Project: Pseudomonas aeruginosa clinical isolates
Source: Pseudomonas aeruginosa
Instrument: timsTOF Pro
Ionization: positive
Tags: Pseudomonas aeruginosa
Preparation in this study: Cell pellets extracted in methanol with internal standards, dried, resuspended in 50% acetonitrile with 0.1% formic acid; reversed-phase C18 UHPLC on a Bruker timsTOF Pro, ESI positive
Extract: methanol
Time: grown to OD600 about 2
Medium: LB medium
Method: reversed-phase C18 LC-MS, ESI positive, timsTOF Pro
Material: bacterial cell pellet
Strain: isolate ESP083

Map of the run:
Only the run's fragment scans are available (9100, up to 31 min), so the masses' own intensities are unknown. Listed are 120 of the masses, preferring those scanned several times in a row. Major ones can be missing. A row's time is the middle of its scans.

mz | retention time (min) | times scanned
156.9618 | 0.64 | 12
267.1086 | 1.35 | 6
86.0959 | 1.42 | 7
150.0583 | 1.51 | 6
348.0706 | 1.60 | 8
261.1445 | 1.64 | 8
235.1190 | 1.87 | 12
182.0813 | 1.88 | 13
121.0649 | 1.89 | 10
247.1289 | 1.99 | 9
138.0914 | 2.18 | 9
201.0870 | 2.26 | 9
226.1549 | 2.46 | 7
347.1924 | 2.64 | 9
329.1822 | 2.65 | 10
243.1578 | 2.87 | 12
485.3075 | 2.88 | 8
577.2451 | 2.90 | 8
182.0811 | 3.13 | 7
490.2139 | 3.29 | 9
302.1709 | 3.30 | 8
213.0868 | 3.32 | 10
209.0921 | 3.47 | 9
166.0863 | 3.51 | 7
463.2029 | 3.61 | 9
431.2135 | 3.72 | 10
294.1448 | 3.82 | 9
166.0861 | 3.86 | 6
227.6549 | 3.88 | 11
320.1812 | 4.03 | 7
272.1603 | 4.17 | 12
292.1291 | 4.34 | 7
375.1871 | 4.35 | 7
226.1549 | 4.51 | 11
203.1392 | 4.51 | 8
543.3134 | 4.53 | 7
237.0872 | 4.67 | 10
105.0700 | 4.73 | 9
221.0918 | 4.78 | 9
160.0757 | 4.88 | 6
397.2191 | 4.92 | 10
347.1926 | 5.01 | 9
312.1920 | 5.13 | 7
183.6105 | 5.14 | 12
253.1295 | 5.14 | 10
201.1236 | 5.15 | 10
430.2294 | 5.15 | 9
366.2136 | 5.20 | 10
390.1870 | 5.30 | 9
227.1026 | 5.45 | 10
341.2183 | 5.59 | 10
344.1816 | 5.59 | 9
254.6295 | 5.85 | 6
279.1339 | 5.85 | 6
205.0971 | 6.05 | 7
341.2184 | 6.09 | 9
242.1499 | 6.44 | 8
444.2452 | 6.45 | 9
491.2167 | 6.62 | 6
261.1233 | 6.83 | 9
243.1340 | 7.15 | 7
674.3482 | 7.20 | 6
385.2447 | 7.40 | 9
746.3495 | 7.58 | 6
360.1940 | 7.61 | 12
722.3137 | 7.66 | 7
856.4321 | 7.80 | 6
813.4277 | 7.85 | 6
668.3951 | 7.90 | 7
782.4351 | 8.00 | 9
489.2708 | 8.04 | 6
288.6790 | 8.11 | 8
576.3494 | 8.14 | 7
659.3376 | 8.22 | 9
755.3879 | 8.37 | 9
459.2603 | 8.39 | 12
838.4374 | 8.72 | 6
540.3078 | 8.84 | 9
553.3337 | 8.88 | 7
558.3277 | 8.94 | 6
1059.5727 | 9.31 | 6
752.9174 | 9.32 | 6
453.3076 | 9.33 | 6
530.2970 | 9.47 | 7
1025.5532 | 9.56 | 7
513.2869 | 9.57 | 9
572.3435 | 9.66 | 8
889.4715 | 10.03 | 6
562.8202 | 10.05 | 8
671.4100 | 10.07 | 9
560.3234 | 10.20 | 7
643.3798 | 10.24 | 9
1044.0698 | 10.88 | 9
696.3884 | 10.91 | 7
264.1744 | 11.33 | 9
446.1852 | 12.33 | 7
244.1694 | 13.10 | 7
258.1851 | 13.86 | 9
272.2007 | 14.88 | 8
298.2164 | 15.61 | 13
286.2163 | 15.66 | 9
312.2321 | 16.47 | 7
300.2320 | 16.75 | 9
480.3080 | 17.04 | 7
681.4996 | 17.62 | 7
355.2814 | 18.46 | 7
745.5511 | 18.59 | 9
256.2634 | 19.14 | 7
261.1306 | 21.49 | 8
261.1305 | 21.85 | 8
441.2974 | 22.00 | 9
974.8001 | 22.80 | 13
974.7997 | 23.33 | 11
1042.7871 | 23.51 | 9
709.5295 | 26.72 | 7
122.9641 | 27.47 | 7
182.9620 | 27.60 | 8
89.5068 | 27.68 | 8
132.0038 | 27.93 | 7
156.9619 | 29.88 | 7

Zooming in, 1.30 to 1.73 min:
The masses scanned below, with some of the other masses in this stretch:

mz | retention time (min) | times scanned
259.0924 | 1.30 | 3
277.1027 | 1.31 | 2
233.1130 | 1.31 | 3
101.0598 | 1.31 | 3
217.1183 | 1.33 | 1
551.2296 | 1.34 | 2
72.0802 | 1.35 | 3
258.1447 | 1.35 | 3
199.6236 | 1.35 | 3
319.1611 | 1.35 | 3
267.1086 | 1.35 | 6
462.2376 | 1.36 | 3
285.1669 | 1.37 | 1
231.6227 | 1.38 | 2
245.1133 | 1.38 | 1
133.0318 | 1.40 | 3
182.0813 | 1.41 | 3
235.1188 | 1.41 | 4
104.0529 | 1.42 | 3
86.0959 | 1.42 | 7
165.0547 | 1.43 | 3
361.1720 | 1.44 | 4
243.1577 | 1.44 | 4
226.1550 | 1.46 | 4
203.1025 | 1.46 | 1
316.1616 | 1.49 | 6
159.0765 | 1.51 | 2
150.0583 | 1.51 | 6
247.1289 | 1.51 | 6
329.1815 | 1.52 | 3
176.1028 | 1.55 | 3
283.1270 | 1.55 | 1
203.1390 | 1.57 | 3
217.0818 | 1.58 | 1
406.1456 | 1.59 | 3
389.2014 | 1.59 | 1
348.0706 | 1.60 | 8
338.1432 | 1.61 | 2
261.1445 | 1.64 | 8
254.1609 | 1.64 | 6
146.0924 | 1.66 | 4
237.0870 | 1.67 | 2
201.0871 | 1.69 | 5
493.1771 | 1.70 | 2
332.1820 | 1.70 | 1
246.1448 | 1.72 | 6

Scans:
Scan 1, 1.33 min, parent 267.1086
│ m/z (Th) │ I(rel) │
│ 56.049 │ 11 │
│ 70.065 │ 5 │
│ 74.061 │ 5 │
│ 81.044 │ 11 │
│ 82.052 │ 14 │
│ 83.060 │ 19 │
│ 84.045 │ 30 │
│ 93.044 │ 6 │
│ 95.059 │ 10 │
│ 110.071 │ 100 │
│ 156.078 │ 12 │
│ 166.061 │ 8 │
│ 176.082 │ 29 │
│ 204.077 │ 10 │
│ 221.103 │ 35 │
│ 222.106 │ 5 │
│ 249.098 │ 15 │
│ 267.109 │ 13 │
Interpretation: [M+H]+ of C11H14N4O4; a weak lead is O=C1CCC(C(=O)NC(Cc2cnc[nH]2)C(=O)O)N1 or something close to it. (p = 0.60). Class: Carboxylic acids and derivatives.
Fragment ions:
- m/z 267.109 precursor
- m/z 249.098 C11H13N4O3+
- m/z 221.103 C10H13N4O2+
- m/z 204.077 C10H10N3O2+
- m/z 176.082 C9H10N3O+
- m/z 166.061 C7H8N3O2+
- m/z 110.071 C5H8N3+
- m/z 95.059 C5H7N2+
- m/z 93.044 C5H5N2+
- m/z 84.045 C4H6NO+
- m/z 83.060 C4H7N2+
- m/z 81.044 C4H5N2+
- m/z 74.061 C3H8NO+
- m/z 70.065 C4H8N+
- m/z 56.049 C3H6N+

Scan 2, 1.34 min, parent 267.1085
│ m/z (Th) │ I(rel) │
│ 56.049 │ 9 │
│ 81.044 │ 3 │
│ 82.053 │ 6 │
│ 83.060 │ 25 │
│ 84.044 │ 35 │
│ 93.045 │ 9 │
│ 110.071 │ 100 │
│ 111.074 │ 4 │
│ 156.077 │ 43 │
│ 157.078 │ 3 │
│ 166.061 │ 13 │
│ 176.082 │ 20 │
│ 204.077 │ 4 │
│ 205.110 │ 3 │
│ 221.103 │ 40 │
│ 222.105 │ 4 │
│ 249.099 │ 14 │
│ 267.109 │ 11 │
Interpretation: [M+H]+ of C11H14N4O4; a weak lead is O=C1CCC(C(=O)NC(Cc2cnc[nH]2)C(=O)O)N1 or something close to it. (p = 0.61). Class: Carboxylic acids and derivatives.
Fragment ions:
- m/z 267.109 precursor
- m/z 249.099 C11H13N4O3+
- m/z 221.103 C10H13N4O2+
- m/z 176.082 C9H10N3O+
- m/z 166.061 C7H8N3O2+
- m/z 156.077 C6H10N3O2+
- m/z 110.071 C5H8N3+
- m/z 93.045 C5H5N2+
- m/z 84.044 C4H6NO+
- m/z 83.060 C4H7N2+
- m/z 56.049 C3H6N+

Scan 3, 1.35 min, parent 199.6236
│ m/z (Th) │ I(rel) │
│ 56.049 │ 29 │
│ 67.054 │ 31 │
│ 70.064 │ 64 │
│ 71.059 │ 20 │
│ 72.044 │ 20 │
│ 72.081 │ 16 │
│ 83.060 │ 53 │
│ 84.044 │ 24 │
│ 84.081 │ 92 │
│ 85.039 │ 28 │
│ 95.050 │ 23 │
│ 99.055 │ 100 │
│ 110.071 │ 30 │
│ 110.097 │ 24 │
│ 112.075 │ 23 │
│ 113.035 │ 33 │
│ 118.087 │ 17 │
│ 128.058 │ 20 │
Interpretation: No confident match or formula.

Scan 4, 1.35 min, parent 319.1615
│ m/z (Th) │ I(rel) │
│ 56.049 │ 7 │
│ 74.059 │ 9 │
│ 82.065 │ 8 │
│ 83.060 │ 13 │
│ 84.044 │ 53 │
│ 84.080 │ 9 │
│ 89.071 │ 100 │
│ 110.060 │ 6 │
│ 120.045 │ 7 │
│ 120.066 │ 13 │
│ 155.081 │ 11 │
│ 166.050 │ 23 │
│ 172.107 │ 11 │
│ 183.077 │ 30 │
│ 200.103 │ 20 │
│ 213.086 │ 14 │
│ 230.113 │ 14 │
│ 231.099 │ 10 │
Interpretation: [M+H]+ of C12H22N4O6; a weak lead is Ala-Gln-Thr, CC(N)C(=O)NC(CCC(N)=O)C(=O)NC(C(=O)O)C(C)O or something close to it. (p = 0.52). Class: Polypeptides.
Fragment ions:
- m/z 230.113 C9H16N3O4+
- m/z 213.086 C9H13N2O4+
- m/z 200.103 C8H14N3O3+
- m/z 183.077 C8H11N2O3+
- m/z 172.107 C7H14N3O2+
- m/z 166.050 C8H8NO3+
- m/z 155.081 C7H11N2O2+
- m/z 120.066 C4H10NO3+
- m/z 120.045 C7H6NO+
- m/z 110.060 C6H8NO+
- m/z 89.071 C3H9N2O+
- m/z 84.044 C4H6NO+
- m/z 83.060 C4H7N2+
- m/z 82.065 C5H8N+
- m/z 74.059 C3H8NO+
- m/z 56.049 C3H6N+
Chance of each structure for C12H22N4O6 [M+H]+:
- 0.37 Ala-Gln-Thr, CC(N)C(=O)NC(CCC(N)=O)C(=O)NC(C(=O)O)C(C)O
- 0.63 not listed

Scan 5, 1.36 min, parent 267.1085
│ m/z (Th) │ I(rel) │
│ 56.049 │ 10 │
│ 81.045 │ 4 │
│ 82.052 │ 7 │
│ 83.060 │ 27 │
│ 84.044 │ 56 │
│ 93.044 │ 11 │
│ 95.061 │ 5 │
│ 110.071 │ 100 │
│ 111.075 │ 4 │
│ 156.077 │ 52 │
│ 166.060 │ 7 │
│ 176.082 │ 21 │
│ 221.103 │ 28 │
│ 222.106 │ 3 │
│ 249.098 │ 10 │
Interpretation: [M+H]+ of C11H14N4O4; a weak lead is O=C1CCC(C(=O)NC(Cc2cnc[nH]2)C(=O)O)N1 or something close to it. (p = 0.62). Class: Carboxylic acids and derivatives.
Fragment ions:
- m/z 249.098 C11H13N4O3+
- m/z 221.103 C10H13N4O2+
- m/z 176.082 C9H10N3O+
- m/z 166.060 C7H8N3O2+
- m/z 156.077 C6H10N3O2+
- m/z 110.071 C5H8N3+
- m/z 93.044 C5H5N2+
- m/z 84.044 C4H6NO+
- m/z 83.060 C4H7N2+
- m/z 56.049 C3H6N+

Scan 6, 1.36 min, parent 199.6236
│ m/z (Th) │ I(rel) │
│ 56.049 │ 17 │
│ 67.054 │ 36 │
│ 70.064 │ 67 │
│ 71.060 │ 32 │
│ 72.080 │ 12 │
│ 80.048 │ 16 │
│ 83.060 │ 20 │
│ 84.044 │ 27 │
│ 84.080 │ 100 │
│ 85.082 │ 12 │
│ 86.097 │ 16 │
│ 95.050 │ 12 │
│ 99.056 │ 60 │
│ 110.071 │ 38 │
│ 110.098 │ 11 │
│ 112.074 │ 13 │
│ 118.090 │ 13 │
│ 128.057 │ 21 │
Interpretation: No annotation.

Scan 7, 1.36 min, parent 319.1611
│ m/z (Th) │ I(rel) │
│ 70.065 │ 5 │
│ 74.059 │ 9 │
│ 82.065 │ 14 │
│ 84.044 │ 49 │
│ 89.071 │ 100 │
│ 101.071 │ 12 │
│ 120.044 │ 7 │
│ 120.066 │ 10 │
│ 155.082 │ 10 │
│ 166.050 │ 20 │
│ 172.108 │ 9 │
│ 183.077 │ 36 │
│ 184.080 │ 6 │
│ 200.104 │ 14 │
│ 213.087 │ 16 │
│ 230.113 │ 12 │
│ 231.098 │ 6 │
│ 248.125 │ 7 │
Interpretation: [M+H]+ of C12H22N4O6; a weak lead is Ala-Gln-Thr, CC(N)C(=O)NC(CCC(N)=O)C(=O)NC(C(=O)O)C(C)O or something close to it. (p = 0.52). Class: Polypeptides.
Fragment ions:
- m/z 248.125 C9H18N3O5+
- m/z 231.098 C9H15N2O5+
- m/z 230.113 C9H16N3O4+
- m/z 213.087 C9H13N2O4+
- m/z 183.077 C8H11N2O3+
- m/z 172.108 C7H14N3O2+
- m/z 166.050 C8H8NO3+
- m/z 155.082 C7H11N2O2+
- m/z 120.066 C4H10NO3+
- m/z 120.044 C7H6NO+
- m/z 101.071 C4H9N2O+
- m/z 89.071 C3H9N2O+
- m/z 84.044 C4H6NO+
- m/z 82.065 C5H8N+
- m/z 74.059 C3H8NO+
- m/z 70.065 C4H8N+
Chance of each structure for C12H22N4O6 [M+H]+:
- 0.37 Ala-Gln-Thr, CC(N)C(=O)NC(CCC(N)=O)C(=O)NC(C(=O)O)C(C)O
- 0.63 not listed

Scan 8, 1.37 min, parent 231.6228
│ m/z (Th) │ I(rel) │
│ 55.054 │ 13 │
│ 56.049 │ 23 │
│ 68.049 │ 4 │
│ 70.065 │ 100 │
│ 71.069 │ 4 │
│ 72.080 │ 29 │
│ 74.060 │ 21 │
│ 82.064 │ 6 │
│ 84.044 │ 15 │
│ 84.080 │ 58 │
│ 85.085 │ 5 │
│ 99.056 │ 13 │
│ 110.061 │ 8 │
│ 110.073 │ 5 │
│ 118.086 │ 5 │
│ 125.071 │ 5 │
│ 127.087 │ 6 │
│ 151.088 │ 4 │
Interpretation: No annotation.

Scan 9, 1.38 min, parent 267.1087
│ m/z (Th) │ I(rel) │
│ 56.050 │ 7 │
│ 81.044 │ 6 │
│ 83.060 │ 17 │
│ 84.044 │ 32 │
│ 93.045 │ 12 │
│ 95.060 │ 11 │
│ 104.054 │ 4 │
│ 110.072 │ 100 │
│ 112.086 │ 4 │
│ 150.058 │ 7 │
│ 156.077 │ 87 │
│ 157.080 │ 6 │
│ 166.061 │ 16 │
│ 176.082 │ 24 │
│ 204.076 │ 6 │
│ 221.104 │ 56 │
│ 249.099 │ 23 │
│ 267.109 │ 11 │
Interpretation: [M+H]+ of C11H14N4O4; a weak lead is O=C1CCC(C(=O)NC(Cc2cnc[nH]2)C(=O)O)N1 or something close to it. (p = 0.61). Class: Carboxylic acids and derivatives.
Fragment ions:
- m/z 267.109 precursor
- m/z 249.099 C11H13N4O3+
- m/z 221.104 C10H13N4O2+
- m/z 176.082 C9H10N3O+
- m/z 166.061 C7H8N3O2+
- m/z 156.077 C6H10N3O2+
- m/z 112.086 C5H10N3+
- m/z 110.072 C5H8N3+
- m/z 95.060 C5H7N2+
- m/z 93.045 C5H5N2+
- m/z 84.044 C4H6NO+
- m/z 83.060 C4H7N2+
- m/z 81.044 C4H5N2+
- m/z 56.050 C3H6N+

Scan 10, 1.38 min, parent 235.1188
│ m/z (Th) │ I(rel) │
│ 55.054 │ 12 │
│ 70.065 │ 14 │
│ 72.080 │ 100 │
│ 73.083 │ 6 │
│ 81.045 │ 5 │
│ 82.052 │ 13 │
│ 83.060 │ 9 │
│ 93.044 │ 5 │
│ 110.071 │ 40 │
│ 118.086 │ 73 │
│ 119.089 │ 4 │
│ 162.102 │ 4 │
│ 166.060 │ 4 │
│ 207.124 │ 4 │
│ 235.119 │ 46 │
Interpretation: Tentatively Cyclo(his-pro), O=C1C(Cc2cnc[nH]2)N=C(O)C2CCCN12 (C11H14N4O2, [M+H]+). (p = 0.52). Class: Carboxylic acids and derivatives.
Fragment ions:
- m/z 235.119 precursor
- m/z 207.124 C10H15N4O+
- m/z 166.060 C7H8N3O2+
- m/z 162.102 C9H12N3+
- m/z 118.086 C5H12NO2+
- m/z 110.071 C5H8N3+
- m/z 93.044 C5H5N2+
- m/z 83.060 C4H7N2+
- m/z 81.045 C4H5N2+
- m/z 72.080 C4H10N+
- m/z 70.065 C4H8N+
- m/z 55.054 C4H7+
Chance of each structure for C11H14N4O2 [M+H]+:
- 0.52 Cyclo(his-pro), O=C1C(Cc2cnc[nH]2)N=C(O)C2CCCN12
- 0.48 not listed

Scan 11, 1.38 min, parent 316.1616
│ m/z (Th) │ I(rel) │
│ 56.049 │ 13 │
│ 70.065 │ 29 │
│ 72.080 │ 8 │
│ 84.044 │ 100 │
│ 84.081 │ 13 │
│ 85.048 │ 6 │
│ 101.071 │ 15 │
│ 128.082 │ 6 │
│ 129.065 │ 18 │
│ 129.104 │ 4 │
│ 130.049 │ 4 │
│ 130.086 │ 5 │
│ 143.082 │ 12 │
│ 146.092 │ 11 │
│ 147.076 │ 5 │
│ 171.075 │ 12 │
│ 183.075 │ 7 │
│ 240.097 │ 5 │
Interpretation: Likely N2-Acetyl-glutaminyl-glutamamide, CC(=O)NC(CCC(N)=O)C(=O)NC(CCC(N)=O)C(N)=O or a close isomer (C12H21N5O5, [M+H]+). (p = 0.73).
Fragment ions:
- m/z 240.097 C10H14N3O4+
- m/z 171.075 C5H9N5O2+•
- m/z 147.076 C5H11N2O3+
- m/z 146.092 C5H12N3O2+
- m/z 143.082 C6H11N2O2+
- m/z 130.086 C6H12NO2+
- m/z 129.065 C5H9N2O2+
- m/z 128.082 C5H10N3O+
- m/z 101.071 C4H9N2O+
- m/z 84.081 C5H10N+
- m/z 84.044 C4H6NO+
- m/z 72.080 C4H10N+
- m/z 70.065 C4H8N+
- m/z 56.049 C3H6N+

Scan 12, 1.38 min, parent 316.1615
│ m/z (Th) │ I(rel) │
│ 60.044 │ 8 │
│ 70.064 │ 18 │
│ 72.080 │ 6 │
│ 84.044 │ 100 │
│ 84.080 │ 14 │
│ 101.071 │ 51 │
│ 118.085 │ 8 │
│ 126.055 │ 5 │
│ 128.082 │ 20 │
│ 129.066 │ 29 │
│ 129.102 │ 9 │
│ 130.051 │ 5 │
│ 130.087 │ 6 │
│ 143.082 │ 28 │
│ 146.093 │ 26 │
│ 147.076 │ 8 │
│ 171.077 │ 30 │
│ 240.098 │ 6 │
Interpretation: Likely N2-Acetyl-glutaminyl-glutamamide, CC(=O)NC(CCC(N)=O)C(=O)NC(CCC(N)=O)C(N)=O or a close isomer (C12H21N5O5, [M+H]+). (p = 0.74).
Fragment ions:
- m/z 240.098 C10H14N3O4+
- m/z 171.077 C7H11N2O3+
- m/z 147.076 C5H11N2O3+
- m/z 146.093 C5H12N3O2+
- m/z 143.082 C6H11N2O2+
- m/z 130.087 C6H12NO2+
- m/z 129.102 C6H13N2O+
- m/z 129.066 C5H9N2O2+
- m/z 128.082 C5H10N3O+
- m/z 126.055 C6H8NO2+
- m/z 101.071 C4H9N2O+
- m/z 84.080 C5H10N+
- m/z 84.044 C4H6NO+
- m/z 72.080 C4H10N+
- m/z 70.064 C4H8N+
- m/z 60.044 C2H6NO+

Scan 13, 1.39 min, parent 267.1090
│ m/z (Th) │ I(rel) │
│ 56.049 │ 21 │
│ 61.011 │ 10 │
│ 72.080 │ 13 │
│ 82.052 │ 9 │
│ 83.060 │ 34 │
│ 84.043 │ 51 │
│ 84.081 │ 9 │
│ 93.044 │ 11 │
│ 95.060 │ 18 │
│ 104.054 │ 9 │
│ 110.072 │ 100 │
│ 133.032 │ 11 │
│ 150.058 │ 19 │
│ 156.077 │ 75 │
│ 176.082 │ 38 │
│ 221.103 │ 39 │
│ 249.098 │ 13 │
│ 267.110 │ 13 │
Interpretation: [M+H]+ of C11H14N4O4; a weak lead is O=C1CCC(C(=O)NC(Cc2cnc[nH]2)C(=O)O)N1 or something close to it. (p = 0.51). Class: Carboxylic acids and derivatives.
Fragment ions:
- m/z 267.110 precursor
- m/z 249.098 C11H13N4O3+
- m/z 221.103 C10H13N4O2+
- m/z 176.082 C9H10N3O+
- m/z 156.077 C6H10N3O2+
- m/z 110.072 C5H8N3+
- m/z 95.060 C5H7N2+
- m/z 93.044 C5H5N2+
- m/z 84.081 C5H10N+
- m/z 83.060 C4H7N2+
- m/z 72.080 C4H10N+
- m/z 56.049 C3H6N+
Chance of each structure for C11H14N4O4 [M+H]+:
- 0.39 O=C1CCC(C(=O)NC(Cc2cnc[nH]2)C(=O)O)N1
- 0.61 not listed

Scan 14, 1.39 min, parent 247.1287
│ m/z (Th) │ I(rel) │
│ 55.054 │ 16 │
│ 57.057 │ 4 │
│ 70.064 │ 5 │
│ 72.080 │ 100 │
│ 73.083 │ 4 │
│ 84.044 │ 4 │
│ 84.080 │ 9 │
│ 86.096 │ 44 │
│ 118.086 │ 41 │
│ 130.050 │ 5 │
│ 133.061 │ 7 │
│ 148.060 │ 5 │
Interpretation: Likely Val-Glu, CC(C)C(N)C(=O)NC(CCC(=O)O)C(=O)O or a close isomer (C10H18N2O5, [M+H]+). (p = 0.71). Class: Carboxylic acids and derivatives.
Fragment ions:
- m/z 148.060 C5H10NO4+
- m/z 133.061 C4H9N2O3+
- m/z 130.050 C5H8NO3+
- m/z 118.086 C5H12NO2+
- m/z 86.096 C5H12N+
- m/z 84.080 C5H10N+
- m/z 84.044 C4H6NO+
- m/z 72.080 C4H10N+
- m/z 70.064 C4H8N+
- m/z 55.054 C4H7+

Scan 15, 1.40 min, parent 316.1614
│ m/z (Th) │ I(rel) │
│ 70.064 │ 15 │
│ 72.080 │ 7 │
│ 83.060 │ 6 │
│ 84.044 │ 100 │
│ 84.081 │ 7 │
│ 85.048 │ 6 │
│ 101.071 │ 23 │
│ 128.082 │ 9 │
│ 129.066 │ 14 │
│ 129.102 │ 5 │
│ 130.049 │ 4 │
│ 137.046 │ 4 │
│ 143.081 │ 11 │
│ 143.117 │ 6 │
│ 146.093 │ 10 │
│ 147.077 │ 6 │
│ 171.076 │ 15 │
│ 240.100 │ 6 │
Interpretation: [M+H]+ of C12H21N5O5; a weak lead is N2-Acetyl-glutaminyl-glutamamide, CC(=O)NC(CCC(N)=O)C(=O)NC(CCC(N)=O)C(N)=O or something close to it. (p = 0.59).
Fragment ions:
- m/z 171.076 C7H11N2O3+
- m/z 147.077 C5H11N2O3+
- m/z 146.093 C5H12N3O2+
- m/z 143.081 C6H11N2O2+
- m/z 130.049 C5H8NO3+
- m/z 129.102 C6H13N2O+
- m/z 129.066 C5H9N2O2+
- m/z 128.082 C5H10N3O+
- m/z 101.071 C4H9N2O+
- m/z 84.081 C5H10N+
- m/z 84.044 C4H6NO+
- m/z 83.060 C4H7N2+
- m/z 72.080 C4H10N+
- m/z 70.064 C4H8N+

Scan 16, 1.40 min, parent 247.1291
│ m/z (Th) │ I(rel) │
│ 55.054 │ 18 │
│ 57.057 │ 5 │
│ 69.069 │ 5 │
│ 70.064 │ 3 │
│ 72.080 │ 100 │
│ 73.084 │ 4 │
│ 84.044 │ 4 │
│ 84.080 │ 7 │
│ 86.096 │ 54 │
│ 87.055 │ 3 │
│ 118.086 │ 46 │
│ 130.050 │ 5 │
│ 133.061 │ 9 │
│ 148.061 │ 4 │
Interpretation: [M+H]+ of C10H18N2O5; a weak lead is Val-Glu, CC(C)C(N)C(=O)NC(CCC(=O)O)C(=O)O or something close to it. (p = 0.70). Class: Carboxylic acids and derivatives.
Fragment ions:
- m/z 133.061 C4H9N2O3+
- m/z 130.050 C5H8NO3+
- m/z 118.086 C5H12NO2+
- m/z 86.096 C5H12N+
- m/z 84.080 C5H10N+
- m/z 84.044 C4H6NO+
- m/z 72.080 C4H10N+
- m/z 69.069 C5H9+
- m/z 55.054 C4H7+

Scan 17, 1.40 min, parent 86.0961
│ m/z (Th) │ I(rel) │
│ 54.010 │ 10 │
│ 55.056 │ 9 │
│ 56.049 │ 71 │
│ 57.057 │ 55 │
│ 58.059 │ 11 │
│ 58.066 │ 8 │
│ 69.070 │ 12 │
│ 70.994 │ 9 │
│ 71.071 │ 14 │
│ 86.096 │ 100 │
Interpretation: The ion is C5H12N+. This scan alone may not settle the call. (p = 0.98).
Fragment ions:
- m/z 86.096 precursor
- m/z 69.070 C5H9+
- m/z 58.066 C3H8N+
- m/z 56.049 C3H6N+

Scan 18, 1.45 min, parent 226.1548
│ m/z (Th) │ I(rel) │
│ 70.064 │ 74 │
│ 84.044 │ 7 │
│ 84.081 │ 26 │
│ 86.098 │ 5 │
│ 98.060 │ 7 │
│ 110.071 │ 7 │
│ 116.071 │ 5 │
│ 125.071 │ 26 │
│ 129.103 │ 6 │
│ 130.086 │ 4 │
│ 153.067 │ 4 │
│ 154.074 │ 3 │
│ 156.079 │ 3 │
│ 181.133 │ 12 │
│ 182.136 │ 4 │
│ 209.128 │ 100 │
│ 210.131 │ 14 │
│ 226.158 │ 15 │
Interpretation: Likely formula C11H19N3O2 ([M+H]+, ion C11H20N3O2+). (p = 0.79). Class: Carboxylic acids and derivatives.
Fragment ions:
- m/z 209.128 C11H17N2O2+
- m/z 181.133 C10H17N2O+
- m/z 129.103 C6H13N2O+
- m/z 125.071 C6H9N2O+
- m/z 116.071 C5H10NO2+
- m/z 110.071 C5H8N3+
- m/z 98.060 C5H8NO+
- m/z 84.081 C5H10N+
- m/z 84.044 C4H6NO+
- m/z 70.064 C4H8N+

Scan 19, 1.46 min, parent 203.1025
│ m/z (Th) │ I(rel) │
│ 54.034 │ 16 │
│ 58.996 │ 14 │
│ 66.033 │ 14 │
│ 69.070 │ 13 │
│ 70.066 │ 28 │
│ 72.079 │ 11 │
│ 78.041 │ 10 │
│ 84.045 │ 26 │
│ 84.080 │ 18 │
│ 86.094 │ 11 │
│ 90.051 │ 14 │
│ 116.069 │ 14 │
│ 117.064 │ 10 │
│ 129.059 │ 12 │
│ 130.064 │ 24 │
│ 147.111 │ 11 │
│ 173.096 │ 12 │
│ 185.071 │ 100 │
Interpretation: Tentative composition C8H15N2O4+. Some main peaks are unassigned, so the spectrum may be mixed.

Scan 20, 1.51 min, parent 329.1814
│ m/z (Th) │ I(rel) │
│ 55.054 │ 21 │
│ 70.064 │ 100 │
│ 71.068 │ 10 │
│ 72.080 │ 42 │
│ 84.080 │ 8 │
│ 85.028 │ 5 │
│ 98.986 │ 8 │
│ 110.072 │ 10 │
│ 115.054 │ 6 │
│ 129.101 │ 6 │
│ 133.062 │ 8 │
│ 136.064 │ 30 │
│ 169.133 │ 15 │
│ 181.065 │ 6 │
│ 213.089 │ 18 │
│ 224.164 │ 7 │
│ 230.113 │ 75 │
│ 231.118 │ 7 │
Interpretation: Tentative composition C14H25N4O5+. This ion alone may not settle the call. (p = 0.86).
Fragment ions:
- m/z 230.113 C9H16N3O4+
- m/z 224.164 C13H22NO2+
- m/z 169.133 C9H17N2O+
- m/z 136.064 C7H8N2O+•
- m/z 115.054 C9H7+
- m/z 110.072 C5H8N3+
- m/z 85.028 C4H5O2+
- m/z 84.080 C5H10N+
- m/z 72.080 C4H10N+
- m/z 70.064 C4H8N+
- m/z 55.054 C4H7+

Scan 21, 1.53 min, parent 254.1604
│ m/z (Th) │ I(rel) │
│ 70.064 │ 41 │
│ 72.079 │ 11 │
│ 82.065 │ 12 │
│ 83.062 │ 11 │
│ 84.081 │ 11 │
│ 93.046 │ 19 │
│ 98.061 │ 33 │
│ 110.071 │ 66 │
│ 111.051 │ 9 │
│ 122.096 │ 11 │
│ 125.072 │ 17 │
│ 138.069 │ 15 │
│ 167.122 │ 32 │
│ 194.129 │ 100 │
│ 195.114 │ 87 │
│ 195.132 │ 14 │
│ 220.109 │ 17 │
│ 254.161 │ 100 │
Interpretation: [M+H]+ of C11H19N5O2; a weak lead is Verpacamide A, NC(N)=NCCCC1NC(=O)C2CCCN2C1=O or something close to it. (p = 0.62). Class: Carboxylic acids and derivatives. This scan alone may not settle the call.
Fragment ions:
- m/z 254.161 precursor
- m/z 195.114 C10H15N2O2+
- m/z 194.129 C10H16N3O+
- m/z 122.096 C8H12N+
- m/z 110.071 C5H8N3+
- m/z 98.061 C5H8NO+
- m/z 84.081 C5H10N+
- m/z 82.065 C5H8N+
- m/z 70.064 C4H8N+

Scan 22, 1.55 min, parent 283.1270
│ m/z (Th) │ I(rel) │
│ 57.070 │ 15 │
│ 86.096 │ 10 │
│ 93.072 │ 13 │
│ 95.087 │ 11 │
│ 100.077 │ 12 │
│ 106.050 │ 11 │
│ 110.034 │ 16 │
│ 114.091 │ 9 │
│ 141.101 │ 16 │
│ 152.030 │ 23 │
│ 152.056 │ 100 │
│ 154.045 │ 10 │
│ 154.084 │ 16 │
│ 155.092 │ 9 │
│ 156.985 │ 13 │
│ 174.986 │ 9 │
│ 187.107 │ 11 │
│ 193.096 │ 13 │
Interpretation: [M+Na]+ of C11H20N2O5; a weak lead is Leu-Glu, CC(C)CC(N)C(=O)NC(CCC(=O)O)C(=O)O or something close to it. This ion alone may not settle the call. (p = 0.59).
Fragment ions:
- m/z 193.096 C8H14N2NaO2+
- m/z 187.107 C8H15N2O3+
- m/z 154.084 C6H13NNaO2+
- m/z 152.056 C4H10NO5+
- m/z 141.101 C5H14N2NaO+
- m/z 114.091 C6H12NO+
- m/z 106.050 C3H8NO3+
- m/z 100.077 C5H10NO+
- m/z 86.096 C5H12N+
- m/z 57.070 C4H9+

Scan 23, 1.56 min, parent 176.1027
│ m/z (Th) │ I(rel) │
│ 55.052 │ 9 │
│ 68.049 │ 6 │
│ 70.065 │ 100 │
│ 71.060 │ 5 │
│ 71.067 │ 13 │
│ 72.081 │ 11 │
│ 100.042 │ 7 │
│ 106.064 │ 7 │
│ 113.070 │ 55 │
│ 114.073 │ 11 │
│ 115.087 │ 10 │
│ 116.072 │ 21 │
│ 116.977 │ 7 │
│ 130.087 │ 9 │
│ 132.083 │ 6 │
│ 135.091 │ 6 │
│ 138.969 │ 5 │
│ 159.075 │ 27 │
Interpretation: Likely formula C6H13N3O3 ([M+H]+, ion C6H14N3O3+). (p = 0.87). Class: Carboxylic acids and derivatives. This scan alone may not settle the call.
Fragment ions:
- m/z 115.087 C5H11N2O+
- m/z 113.070 C5H9N2O+
- m/z 72.081 C4H10N+
- m/z 71.060 C3H7N2+
- m/z 70.065 C4H8N+
- m/z 68.049 C4H6N+
Chance of each structure for C6H13N3O3 [M+H]+:
- 0.35 Citrulline, NC(=O)NCCCC(N)C(=O)O
- 0.65 not listed

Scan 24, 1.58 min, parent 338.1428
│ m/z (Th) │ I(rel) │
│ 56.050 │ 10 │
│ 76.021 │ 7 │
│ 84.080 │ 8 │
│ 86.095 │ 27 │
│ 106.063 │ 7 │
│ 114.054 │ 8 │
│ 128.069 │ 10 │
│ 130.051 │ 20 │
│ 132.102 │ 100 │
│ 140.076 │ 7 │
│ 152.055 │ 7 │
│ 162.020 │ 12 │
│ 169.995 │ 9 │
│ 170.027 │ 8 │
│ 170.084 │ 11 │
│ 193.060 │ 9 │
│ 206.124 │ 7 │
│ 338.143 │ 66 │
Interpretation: Likely formula C12H21N5O5 ([M+Na]+, ion C12H21N5NaO5+). This scan alone may not settle the call. (p = 0.74).
Fragment ions:
- m/z 338.143 precursor
- m/z 170.084 C11H10N2+•
- m/z 132.102 C6H14NO2+
- m/z 130.051 C5H8NO3+
- m/z 106.063 C5H9NNa+
- m/z 84.080 C5H10N+
- m/z 56.050 C3H6N+
Chance of each structure for C12H21N5O5 [M+Na]+:
- 0.32 N2-Acetyl-glutaminyl-glutamamide, CC(=O)NC(CCC(N)=O)C(=O)NC(CCC(N)=O)C(N)=O
- 0.68 not listed

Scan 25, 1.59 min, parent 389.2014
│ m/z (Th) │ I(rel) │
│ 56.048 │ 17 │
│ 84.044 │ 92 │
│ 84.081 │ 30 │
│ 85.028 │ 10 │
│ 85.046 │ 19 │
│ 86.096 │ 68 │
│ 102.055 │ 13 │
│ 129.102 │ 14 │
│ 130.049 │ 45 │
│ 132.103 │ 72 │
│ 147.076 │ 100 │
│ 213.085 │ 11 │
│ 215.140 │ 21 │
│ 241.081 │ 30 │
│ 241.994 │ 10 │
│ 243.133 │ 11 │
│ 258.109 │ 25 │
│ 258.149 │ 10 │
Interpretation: Likely formula C16H28N4O7 ([M+H]+, ion C16H29N4O7+). This scan alone may not settle the call. (p = 0.75).
Fragment ions:
- m/z 258.109 C10H16N3O5+
- m/z 215.140 C10H19N2O3+
- m/z 147.076 C5H11N2O3+
- m/z 130.049 C5H8NO3+
- m/z 129.102 C6H13N2O+
- m/z 102.055 C4H8NO2+
- m/z 86.096 C5H12N+
- m/z 85.028 C4H5O2+
- m/z 84.081 C5H10N+
- m/z 84.044 C4H6NO+
Chance of each structure for C16H28N4O7 [M+H]+:
- 0.05 Ile-Glu-Gln, CCC(C)C(N)C(=O)NC(CCC(=O)O)C(=O)NC(CCC(N)=O)C(=O)O
- 0.05 Leu-Glu-Gln, CC(C)CC(N)C(=O)NC(CCC(=O)O)C(=O)NC(CCC(N)=O)C(=O)O
- 0.04 Glu-Gln-Ile, CCC(C)C(NC(=O)C(CCC(N)=O)NC(=O)C(N)CCC(=O)O)C(=O)O
- 0.04 Glu-Gln-Leu, CC(C)CC(NC(=O)C(CCC(N)=O)NC(=O)C(N)CCC(=O)O)C(=O)O
- 0.82 not listed

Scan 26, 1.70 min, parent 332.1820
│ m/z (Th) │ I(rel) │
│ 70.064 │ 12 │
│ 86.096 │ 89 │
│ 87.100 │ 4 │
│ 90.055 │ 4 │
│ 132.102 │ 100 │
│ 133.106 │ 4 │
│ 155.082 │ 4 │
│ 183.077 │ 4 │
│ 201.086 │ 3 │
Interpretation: Likely formula C14H25N3O6 ([M+H]+, ion C14H26N3O6+). (p = 0.95).
Fragment ions:
- m/z 132.102 C6H14NO2+
- m/z 90.055 C3H8NO2+
- m/z 86.096 C5H12N+
- m/z 70.064 C4H8N+
Chance of each structure for C14H25N3O6 [M+H]+:
- 0.06 Glu-Ala-Ile, CCC(C)C(NC(=O)C(C)NC(=O)C(N)CCC(=O)O)C(=O)O
- 0.05 Ala-Glu-Ile, CCC(C)C(NC(=O)C(CCC(=O)O)NC(=O)C(C)N)C(=O)O
- 0.89 not listed

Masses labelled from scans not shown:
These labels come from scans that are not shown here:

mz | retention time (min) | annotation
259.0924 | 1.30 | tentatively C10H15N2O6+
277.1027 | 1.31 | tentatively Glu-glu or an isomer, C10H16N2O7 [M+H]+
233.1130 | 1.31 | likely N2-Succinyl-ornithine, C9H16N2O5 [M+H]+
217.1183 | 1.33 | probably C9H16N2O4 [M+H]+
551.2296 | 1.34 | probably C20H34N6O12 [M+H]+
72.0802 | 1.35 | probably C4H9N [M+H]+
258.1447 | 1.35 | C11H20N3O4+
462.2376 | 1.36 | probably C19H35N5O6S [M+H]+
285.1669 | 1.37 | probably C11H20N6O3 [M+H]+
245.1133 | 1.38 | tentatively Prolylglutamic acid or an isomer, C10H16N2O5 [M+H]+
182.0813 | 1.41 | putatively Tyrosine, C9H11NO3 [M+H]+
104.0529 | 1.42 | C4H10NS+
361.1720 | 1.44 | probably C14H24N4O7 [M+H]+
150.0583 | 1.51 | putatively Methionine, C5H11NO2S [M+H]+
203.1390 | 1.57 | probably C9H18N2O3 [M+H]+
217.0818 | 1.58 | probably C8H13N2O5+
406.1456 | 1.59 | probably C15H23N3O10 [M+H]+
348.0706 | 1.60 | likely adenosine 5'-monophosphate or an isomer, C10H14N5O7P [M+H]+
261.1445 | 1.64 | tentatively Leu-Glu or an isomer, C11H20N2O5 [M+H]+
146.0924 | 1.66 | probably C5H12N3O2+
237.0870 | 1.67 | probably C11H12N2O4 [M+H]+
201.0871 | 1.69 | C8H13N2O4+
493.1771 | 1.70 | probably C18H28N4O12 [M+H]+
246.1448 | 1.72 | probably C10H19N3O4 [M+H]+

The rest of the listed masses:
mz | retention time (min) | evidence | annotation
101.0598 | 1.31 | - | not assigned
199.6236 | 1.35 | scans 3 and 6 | not assigned
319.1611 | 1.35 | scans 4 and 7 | tentatively Ala-Gln-Thr or an isomer, C12H22N4O6 [M+H]+
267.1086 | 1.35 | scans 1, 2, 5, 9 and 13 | tentatively O=C1CCC(C(=O)NC(Cc2cnc[nH]2)C(=O)O)N1 or an isomer, C11H14N4O4 [M+H]+
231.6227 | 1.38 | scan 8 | not assigned
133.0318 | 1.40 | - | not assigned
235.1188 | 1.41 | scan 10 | tentatively Cyclo(his-pro), C11H14N4O2 [M+H]+
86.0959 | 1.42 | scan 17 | probably C5H12N+
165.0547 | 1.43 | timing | probably [M+H-NH3]+ of the molecule that gives 182.0813 (putatively Tyrosine)
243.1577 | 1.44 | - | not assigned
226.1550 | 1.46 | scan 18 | probably C11H19N3O2 [M+H]+
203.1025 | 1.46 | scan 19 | tentatively C8H15N2O4+ (the spectrum may be mixed)
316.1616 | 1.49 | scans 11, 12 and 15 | likely N2-Acetyl-glutaminyl-glutamamide or an isomer, C12H21N5O5 [M+H]+
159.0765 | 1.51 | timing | probably [M+H-NH3]+ of the molecule that gives 176.1028 (C6H13N3O3)
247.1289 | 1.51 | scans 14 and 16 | likely Val-Glu or an isomer, C10H18N2O5 [M+H]+
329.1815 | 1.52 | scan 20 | tentatively C14H25N4O5+
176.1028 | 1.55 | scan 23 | probably C6H13N3O3 [M+H]+
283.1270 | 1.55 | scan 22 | tentatively Leu-Glu or an isomer, C11H20N2O5 [M+Na]+
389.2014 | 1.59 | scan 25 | probably C16H28N4O7 [M+H]+
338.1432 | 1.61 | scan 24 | probably C12H21N5O5 [M+Na]+
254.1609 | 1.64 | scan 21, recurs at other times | tentatively Verpacamide A or an isomer, C11H19N5O2 [M+H]+ (perhaps background, or a peak's tail)
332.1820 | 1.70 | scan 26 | probably C14H25N3O6 [M+H]+

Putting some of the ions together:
- At 1.41 min, 2 masses probably come from one molecule, putatively Tyrosine (C9H11NO3): 182.0813 [M+H]+ and 165.0547 [M+H-NH3]+.
- At 1.55 min, 2 masses probably come from one molecule, C6H13N3O3: 176.1028 [M+H]+ and 159.0765 [M+H-NH3]+.